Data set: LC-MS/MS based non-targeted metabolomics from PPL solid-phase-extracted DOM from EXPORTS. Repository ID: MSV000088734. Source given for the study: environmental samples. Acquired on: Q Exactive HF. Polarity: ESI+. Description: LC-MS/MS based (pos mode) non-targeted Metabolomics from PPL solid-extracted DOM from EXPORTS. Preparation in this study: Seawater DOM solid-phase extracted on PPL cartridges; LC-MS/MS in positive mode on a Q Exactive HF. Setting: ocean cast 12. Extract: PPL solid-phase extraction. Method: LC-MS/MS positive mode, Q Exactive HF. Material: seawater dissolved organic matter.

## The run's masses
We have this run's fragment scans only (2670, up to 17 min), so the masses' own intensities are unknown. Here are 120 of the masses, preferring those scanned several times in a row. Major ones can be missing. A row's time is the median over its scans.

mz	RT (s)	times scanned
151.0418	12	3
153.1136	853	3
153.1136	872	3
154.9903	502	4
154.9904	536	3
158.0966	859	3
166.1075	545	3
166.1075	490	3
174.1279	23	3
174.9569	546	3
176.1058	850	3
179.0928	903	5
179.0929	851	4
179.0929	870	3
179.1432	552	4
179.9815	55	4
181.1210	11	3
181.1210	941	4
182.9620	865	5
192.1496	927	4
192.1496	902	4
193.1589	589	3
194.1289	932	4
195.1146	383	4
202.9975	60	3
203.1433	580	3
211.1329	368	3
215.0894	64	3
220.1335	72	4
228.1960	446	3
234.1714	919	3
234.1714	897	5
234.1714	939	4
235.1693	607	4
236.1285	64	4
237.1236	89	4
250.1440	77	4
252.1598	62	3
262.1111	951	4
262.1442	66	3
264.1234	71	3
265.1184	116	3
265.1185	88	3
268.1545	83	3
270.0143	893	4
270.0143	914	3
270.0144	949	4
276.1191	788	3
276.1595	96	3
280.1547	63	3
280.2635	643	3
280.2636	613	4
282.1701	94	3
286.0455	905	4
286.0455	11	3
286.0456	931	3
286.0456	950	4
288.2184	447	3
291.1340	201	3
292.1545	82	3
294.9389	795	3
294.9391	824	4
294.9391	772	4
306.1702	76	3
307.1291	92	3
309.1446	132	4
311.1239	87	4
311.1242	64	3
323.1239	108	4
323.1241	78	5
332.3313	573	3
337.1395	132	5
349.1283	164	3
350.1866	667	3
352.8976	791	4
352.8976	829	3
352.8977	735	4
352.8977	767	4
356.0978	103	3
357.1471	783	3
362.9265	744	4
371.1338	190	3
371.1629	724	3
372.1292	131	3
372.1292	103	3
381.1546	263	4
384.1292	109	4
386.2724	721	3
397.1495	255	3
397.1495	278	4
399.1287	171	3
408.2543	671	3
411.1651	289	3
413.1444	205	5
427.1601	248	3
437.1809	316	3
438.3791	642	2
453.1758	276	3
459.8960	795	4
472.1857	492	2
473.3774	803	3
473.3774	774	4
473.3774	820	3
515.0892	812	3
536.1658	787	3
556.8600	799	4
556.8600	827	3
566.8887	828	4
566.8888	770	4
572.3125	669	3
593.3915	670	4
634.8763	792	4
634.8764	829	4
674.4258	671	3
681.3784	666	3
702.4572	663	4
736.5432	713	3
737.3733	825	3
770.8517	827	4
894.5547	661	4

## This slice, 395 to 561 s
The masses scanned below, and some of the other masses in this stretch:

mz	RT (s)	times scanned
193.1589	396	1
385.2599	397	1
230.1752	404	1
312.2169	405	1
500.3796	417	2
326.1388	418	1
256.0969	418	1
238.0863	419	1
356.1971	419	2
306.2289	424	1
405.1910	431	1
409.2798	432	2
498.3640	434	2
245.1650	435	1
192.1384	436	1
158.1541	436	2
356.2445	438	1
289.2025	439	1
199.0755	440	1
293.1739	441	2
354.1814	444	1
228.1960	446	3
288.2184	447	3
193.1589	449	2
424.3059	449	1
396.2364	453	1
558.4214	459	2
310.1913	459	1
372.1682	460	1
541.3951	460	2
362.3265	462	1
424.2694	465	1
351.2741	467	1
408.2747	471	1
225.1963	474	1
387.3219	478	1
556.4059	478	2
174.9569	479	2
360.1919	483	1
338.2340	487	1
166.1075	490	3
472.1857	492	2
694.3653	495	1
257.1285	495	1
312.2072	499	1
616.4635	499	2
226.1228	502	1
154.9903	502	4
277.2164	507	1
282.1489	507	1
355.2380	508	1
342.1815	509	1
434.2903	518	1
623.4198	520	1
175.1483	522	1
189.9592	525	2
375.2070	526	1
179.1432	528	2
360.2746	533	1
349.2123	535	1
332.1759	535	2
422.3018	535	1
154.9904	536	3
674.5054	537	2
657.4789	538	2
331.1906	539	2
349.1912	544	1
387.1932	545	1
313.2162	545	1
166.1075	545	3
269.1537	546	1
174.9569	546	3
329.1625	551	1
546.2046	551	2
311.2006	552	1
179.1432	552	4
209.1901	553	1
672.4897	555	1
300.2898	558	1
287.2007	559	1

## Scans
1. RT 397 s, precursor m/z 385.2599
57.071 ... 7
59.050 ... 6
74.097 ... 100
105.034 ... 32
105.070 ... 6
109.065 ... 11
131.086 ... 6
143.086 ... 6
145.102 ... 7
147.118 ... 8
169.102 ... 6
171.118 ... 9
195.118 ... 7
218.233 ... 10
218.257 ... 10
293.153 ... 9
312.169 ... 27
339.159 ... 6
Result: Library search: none. Ranked ion formulas (unconfirmed): C22H33N4O2+, score 0.24. Small ions: 171.118 C13H15+, 169.102 C13H13+, 109.065 C7H9O+, 105.070 C8H9+, 74.097 C4H12N+.

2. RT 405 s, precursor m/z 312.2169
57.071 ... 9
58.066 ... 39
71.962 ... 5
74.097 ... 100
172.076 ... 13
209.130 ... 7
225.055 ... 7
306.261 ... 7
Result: Composition C17H30NO4+; not identified further. Estimated probability 1.00.

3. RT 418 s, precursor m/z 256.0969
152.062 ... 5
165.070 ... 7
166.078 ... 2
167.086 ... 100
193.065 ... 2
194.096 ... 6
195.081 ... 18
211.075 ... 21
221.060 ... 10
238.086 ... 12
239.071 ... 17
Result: Fragment formulas: 211.075 C14H11O2+, 167.086 C13H11+. Composition C15H14NO3+; not identified further. Estimated probability 1.00.

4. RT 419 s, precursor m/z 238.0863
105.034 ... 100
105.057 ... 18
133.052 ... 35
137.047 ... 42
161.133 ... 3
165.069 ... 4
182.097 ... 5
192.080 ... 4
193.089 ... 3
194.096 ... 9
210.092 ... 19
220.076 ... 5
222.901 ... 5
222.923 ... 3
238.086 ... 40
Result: Fragments: 210.092 C14H12NO+, 194.096 C14H12N+, 182.097 C13H12N+, 105.034 C7H5O+. Composition C15H12NO2+; not identified further. Estimated probability 1.00.

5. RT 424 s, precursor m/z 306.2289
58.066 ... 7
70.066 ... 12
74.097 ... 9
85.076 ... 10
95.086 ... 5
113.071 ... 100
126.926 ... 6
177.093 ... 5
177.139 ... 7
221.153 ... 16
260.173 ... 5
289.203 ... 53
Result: Assigned ions: 289.203 C16H25N4O+, 177.139 C11H17N2+, 113.071 C5H9N2O+, 85.076 C4H9N2+, 74.097 C4H12N+, 70.066 C4H8N+. Tentative composition C16H28N5O+. Estimated probability 0.62.

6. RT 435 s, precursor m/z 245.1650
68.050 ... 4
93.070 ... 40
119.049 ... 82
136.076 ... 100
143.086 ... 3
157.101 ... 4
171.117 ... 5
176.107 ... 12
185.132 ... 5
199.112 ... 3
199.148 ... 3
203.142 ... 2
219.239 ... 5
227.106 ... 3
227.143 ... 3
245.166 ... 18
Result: Fragment formulas: 136.076 C8H10NO+, 119.049 C8H7O+. Composition C15H21N2O+; not identified further. Estimated probability 0.91.

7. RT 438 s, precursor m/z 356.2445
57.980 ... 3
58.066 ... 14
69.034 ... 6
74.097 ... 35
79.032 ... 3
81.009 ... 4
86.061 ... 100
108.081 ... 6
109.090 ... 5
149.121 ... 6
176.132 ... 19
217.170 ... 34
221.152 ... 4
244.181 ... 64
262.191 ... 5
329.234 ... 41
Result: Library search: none. Formula: undetermined. Losses from the precursor: HCN to 329.234. Small ions: 108.081 C7H10N+, 86.061 C4H8NO+, 74.097 C4H12N+, 69.034 C4H5O+.

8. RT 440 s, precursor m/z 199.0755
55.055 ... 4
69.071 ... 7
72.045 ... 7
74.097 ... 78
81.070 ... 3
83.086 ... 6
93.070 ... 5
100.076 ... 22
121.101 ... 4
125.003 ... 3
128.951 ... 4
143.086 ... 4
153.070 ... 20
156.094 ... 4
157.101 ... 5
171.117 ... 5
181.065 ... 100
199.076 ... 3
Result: Assigned ions: 181.065 C13H9O+, 153.070 C12H9+. Likely formula C13H10O2 ([M+H]+, ion C13H11O2+). Estimated probability 0.99.
Structure candidates for C13H10O2 [M+H]+, most likely first:
- Xanthydrol, OC1c2ccccc2Oc2ccccc21, p=0.05
- 4-phenylbenzoic-acid, O=C(O)c1ccc(-c2ccccc2)cc1, p=0.04
- 2-phenylbenzoic acid, O=C(O)c1ccccc1-c1ccccc1, p=0.03
- none of these, p=0.88

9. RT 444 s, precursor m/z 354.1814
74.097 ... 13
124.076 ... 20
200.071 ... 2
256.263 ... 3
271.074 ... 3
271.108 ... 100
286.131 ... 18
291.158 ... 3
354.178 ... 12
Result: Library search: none. Formula: undetermined. Small ions: 124.076 C7H10NO+, 74.097 C4H12N+.

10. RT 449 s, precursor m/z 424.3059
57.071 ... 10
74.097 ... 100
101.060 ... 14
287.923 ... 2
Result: Assigned ions: 101.060 C5H9O2+, 74.097 C4H12N+, 57.071 C4H9+. Composition C24H42NO5+; not identified further. Estimated probability 0.97.

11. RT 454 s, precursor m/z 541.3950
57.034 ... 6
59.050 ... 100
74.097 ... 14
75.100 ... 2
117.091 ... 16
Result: [M+H]+ of C27H56O10, probably PPG (9), CC(O)COC(C)COC(C)COC(C)COC(C)COC(C)COC(C)COC(C)COC(C)CO. Estimated probability 0.72. Likely class: Organooxygen compounds.
Structure candidates for C27H56O10 [M+H]+, most likely first:
- PPG (9), CC(O)COC(C)COC(C)COC(C)COC(C)COC(C)COC(C)COC(C)COC(C)CO, p=0.72
- none of these, p=0.28

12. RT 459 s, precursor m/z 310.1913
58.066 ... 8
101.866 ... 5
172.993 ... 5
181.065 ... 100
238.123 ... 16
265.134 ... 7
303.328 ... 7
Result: Fragments: 238.123 C16H16NO+, 181.065 C13H9O+. Tentative composition C19H24N3O+. Estimated probability 0.57.

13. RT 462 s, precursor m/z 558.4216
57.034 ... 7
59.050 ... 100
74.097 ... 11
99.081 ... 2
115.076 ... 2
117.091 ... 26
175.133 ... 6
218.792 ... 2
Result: Appears at about the same time as scan 11, and the two masses fit one molecule, C27H56O10, as [M+H]+ there and [M+NH4]+ here. [M+NH4]+ of C27H56O10, probably PPG (9), CC(O)COC(C)COC(C)COC(C)COC(C)COC(C)COC(C)COC(C)COC(C)CO. Estimated probability 0.86. Likely class: Organooxygen compounds.
Structure candidates for C27H56O10 [M+NH4]+, most likely first:
- PPG (9), CC(O)COC(C)COC(C)COC(C)COC(C)COC(C)COC(C)COC(C)COC(C)CO, p=0.86
- none of these, p=0.14

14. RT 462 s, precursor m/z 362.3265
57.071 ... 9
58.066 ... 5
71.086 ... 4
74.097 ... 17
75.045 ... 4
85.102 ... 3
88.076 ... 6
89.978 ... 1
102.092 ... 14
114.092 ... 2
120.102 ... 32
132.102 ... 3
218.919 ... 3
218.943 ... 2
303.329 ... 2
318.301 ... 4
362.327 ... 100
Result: Fragment formulas: 120.102 C5H14NO2+, 102.092 C5H12NO+, 74.097 C4H12N+, 57.071 C4H9+. Composition C20H44NO4+; not identified further. Estimated probability 1.00. Likely class: Organonitrogen compounds.

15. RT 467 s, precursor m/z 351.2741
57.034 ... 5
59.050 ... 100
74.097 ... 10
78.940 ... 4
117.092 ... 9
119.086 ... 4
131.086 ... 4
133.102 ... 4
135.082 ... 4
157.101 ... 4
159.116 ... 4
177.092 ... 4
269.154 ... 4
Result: Peaks explained: 119.086 C9H11+, 117.092 C6H13O2+, 59.050 C3H7O+, 57.034 C3H5O+. Likely formula C18H38O6 ([M+H]+, ion C18H39O6+). Estimated probability 0.72.
Structure candidates for C18H38O6 [M+H]+, most likely first:
- CCCOC(C)COC(C)COC(C)COC(C)COC(C)CO, p=0.14
- CC(O)COC(C)COCCCCCCOCC(C)OCC(C)O, p=0.06
- none of these, p=0.80

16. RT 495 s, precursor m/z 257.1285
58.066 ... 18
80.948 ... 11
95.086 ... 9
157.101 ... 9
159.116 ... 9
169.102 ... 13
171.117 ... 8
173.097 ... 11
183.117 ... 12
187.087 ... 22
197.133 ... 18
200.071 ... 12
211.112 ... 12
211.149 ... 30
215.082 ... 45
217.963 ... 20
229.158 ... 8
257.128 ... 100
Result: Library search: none. Formula: undetermined. Losses from the precursor: C3H6 to 215.082. Small ions: 171.117 C13H15+, 169.102 C13H13+, 157.101 C12H13+, 95.086 C7H11+.

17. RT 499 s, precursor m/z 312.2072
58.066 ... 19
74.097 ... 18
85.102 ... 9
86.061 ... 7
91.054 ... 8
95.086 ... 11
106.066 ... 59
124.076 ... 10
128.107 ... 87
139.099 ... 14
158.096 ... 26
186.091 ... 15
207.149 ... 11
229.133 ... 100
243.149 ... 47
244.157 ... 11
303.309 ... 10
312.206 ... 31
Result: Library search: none. Formula: undetermined. Small ions: 128.107 C7H14NO+, 106.066 C7H8N+, 95.086 C7H11+, 74.097 C4H12N+, 58.066 C3H8N+.

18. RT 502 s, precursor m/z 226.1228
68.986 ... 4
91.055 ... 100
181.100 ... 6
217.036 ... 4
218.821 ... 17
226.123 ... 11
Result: Composition C15H16NO+; not identified further. Estimated probability 1.00.

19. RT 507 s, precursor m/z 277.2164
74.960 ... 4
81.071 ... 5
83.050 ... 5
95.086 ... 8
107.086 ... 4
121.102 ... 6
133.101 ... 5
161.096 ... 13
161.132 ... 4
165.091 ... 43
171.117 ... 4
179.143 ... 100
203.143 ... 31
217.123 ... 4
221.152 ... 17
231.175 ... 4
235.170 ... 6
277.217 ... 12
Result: Composition C18H29O2+; not identified further. Estimated probability 0.98.

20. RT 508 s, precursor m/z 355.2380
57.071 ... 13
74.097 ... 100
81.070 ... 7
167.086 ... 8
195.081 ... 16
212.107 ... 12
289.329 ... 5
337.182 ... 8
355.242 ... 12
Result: Fragments: 212.107 C14H14NO+, 195.081 C14H11O+, 74.097 C4H12N+, 57.071 C4H9+. Composition C22H31N2O2+; not identified further. Estimated probability 0.98.

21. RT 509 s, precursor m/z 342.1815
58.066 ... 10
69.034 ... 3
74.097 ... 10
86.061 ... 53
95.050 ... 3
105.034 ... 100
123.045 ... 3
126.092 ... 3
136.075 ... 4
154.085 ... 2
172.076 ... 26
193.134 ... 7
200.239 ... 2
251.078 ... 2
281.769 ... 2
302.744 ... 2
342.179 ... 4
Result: Assigned ions: 172.076 C11H10NO+, 105.034 C7H5O+, 86.061 C4H8NO+, 74.097 C4H12N+. Best formula C19H23N3O3 as [M+H]+; not identified further.

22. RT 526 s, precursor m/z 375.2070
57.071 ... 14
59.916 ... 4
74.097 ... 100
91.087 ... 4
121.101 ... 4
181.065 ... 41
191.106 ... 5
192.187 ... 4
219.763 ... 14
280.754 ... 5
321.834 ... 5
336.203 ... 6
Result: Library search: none. Ranked ion formulas (unconfirmed): C24H27N2O2+, score 0.86. Top candidate: [M+H]+ of C24H26N2O2. Under C24H27N2O2+: assigned ions: 181.065 C13H9O+, 91.087 C3H11N2O+, 74.097 C4H12N+, 57.071 C4H9+.

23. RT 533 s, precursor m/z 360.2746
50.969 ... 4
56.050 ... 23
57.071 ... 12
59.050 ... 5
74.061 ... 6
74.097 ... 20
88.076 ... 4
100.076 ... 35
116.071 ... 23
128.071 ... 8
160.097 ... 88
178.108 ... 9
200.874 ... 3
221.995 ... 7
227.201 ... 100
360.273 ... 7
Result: Assigned ions: 227.201 C14H27O2+, 160.097 C7H14NO3+, 116.071 C5H10NO2+, 100.076 C5H10NO+, 74.097 C4H12N+, 56.050 C3H6N+. Likely formula C19H37NO5 ([M+H]+, ion C19H38NO5+). Estimated probability 0.96.

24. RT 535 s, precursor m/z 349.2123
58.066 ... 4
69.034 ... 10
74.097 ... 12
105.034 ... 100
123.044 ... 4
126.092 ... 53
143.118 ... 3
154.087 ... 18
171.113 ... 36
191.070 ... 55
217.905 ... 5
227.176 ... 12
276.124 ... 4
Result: Fragments: 191.070 C11H11O3+, 171.113 C8H15N2O2+, 126.092 C7H12NO+, 105.034 C7H5O+. Likely formula C19H28N2O4 ([M+H]+, ion C19H29N2O4+). Estimated probability 0.96.

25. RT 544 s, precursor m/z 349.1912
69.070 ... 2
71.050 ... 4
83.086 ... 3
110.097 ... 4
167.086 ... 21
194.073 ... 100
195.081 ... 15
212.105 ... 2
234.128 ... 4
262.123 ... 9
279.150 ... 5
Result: Assigned product ions: 262.123 C18H16NO+, 195.081 C14H11O+, 167.086 C13H11+. Composition C22H25N2O2+; not identified further. Estimated probability 0.98.

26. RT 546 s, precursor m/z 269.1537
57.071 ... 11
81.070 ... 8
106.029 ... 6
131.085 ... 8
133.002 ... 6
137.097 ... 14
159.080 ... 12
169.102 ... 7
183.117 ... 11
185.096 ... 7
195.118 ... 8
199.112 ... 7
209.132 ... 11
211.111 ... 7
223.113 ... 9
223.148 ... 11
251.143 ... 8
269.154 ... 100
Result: Fragment formulas: 183.117 C14H15+, 159.080 C11H11O+, 137.097 C9H13O+, 57.071 C4H9+. Composition C18H21O2+; not identified further. Estimated probability 0.99.
Structure candidates for C18H20O2 [M+H]+, most likely first:
- CC12CCc3c(ccc4c3CCC(O)=C4)C1CCC2=O, p=0.16
- none of these, p=0.84

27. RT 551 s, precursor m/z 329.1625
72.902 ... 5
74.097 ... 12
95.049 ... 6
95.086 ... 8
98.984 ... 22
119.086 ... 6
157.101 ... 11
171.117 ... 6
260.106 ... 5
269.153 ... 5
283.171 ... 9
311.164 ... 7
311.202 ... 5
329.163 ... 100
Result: Composition C20H22N2NaO+; not identified further. Another ion of the same compound would help confirm this. Estimated probability 0.96.

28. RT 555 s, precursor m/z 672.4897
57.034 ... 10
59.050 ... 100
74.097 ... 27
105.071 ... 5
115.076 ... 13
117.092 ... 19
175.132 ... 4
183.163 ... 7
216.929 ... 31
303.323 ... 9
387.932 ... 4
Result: Tentative composition C33H70NO12+. Estimated probability 0.81. Likely class: Organooxygen compounds.

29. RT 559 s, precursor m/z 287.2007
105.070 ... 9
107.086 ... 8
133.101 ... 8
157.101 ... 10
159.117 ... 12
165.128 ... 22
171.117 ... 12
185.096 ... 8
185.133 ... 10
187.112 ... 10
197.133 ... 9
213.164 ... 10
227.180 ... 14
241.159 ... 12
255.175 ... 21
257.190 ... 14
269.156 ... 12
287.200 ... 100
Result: Assigned ions: 255.175 C18H23O+, 165.128 C11H17O+. Composition C19H27O2+; not identified further. Estimated probability 1.00.

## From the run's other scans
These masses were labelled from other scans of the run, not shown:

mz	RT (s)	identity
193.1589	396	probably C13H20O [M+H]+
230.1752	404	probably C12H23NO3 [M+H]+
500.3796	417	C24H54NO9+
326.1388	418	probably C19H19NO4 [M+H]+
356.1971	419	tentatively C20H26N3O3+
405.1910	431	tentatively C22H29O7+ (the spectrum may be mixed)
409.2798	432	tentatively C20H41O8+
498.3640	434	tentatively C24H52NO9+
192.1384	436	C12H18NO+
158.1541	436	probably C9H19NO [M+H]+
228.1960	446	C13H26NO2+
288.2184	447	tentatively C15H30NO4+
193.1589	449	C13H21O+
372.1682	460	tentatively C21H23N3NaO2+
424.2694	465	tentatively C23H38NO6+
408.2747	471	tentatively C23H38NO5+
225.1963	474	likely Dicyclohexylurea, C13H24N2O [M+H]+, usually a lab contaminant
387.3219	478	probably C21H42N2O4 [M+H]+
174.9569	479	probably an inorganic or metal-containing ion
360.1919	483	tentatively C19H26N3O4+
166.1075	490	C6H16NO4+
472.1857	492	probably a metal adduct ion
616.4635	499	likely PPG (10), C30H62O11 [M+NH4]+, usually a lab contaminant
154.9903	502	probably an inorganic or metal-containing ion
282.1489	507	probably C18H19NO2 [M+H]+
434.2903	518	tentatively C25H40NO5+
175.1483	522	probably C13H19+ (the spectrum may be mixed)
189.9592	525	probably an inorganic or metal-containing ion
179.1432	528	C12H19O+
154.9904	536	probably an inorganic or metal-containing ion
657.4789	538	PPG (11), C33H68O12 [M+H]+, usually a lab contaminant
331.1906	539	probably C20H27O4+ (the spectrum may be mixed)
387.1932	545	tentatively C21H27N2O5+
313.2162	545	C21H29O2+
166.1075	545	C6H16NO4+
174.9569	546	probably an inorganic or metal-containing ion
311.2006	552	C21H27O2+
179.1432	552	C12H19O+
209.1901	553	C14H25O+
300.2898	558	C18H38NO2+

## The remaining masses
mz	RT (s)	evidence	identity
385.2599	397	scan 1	no label
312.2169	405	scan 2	C17H30NO4+
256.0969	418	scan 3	C15H14NO3+
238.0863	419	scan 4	C15H12NO2+
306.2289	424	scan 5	tentatively C16H28N5O+
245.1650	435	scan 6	C15H21N2O+
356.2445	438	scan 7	no label
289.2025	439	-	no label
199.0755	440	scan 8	probably C13H10O2 [M+H]+
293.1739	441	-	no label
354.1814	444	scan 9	no label
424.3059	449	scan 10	C24H42NO5+
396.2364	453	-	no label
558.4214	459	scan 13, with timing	probably [M+NH4]+ of the molecule that gives 541.3951 (likely PPG (9)), usually a lab contaminant
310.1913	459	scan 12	tentatively C19H24N3O+
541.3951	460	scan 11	likely PPG (9), C27H56O10 [M+H]+, usually a lab contaminant
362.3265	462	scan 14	C20H44NO4+
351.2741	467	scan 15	probably C18H38O6 [M+H]+
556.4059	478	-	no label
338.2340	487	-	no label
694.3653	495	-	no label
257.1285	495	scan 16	no label
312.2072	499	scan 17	no label
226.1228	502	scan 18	C15H16NO+
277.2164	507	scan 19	C18H29O2+
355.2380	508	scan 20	C22H31N2O2+
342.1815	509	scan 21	probably C19H23N3O3 [M+H]+
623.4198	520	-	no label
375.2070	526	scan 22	no label
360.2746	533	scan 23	probably C19H37NO5 [M+H]+
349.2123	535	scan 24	probably C19H28N2O4 [M+H]+
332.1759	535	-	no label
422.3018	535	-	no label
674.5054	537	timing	probably [M+NH4]+ of the molecule that gives 657.4789 (PPG (11)), usually a lab contaminant
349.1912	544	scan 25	C22H25N2O2+
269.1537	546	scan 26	C18H21O2+
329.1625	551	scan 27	probably C20H22N2NaO+
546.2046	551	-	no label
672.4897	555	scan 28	tentatively C33H70NO12+
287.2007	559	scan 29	C19H27O2+

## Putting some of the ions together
- At 460 s, 2 masses probably come from one molecule, likely PPG (9) (C27H56O10), usually a lab contaminant: 541.3951 [M+H]+ and 558.4214 [M+NH4]+.
- At 538 s, 2 masses probably come from one molecule, PPG (11) (C33H68O12), usually a lab contaminant: 657.4789 [M+H]+ and 674.5054 [M+NH4]+.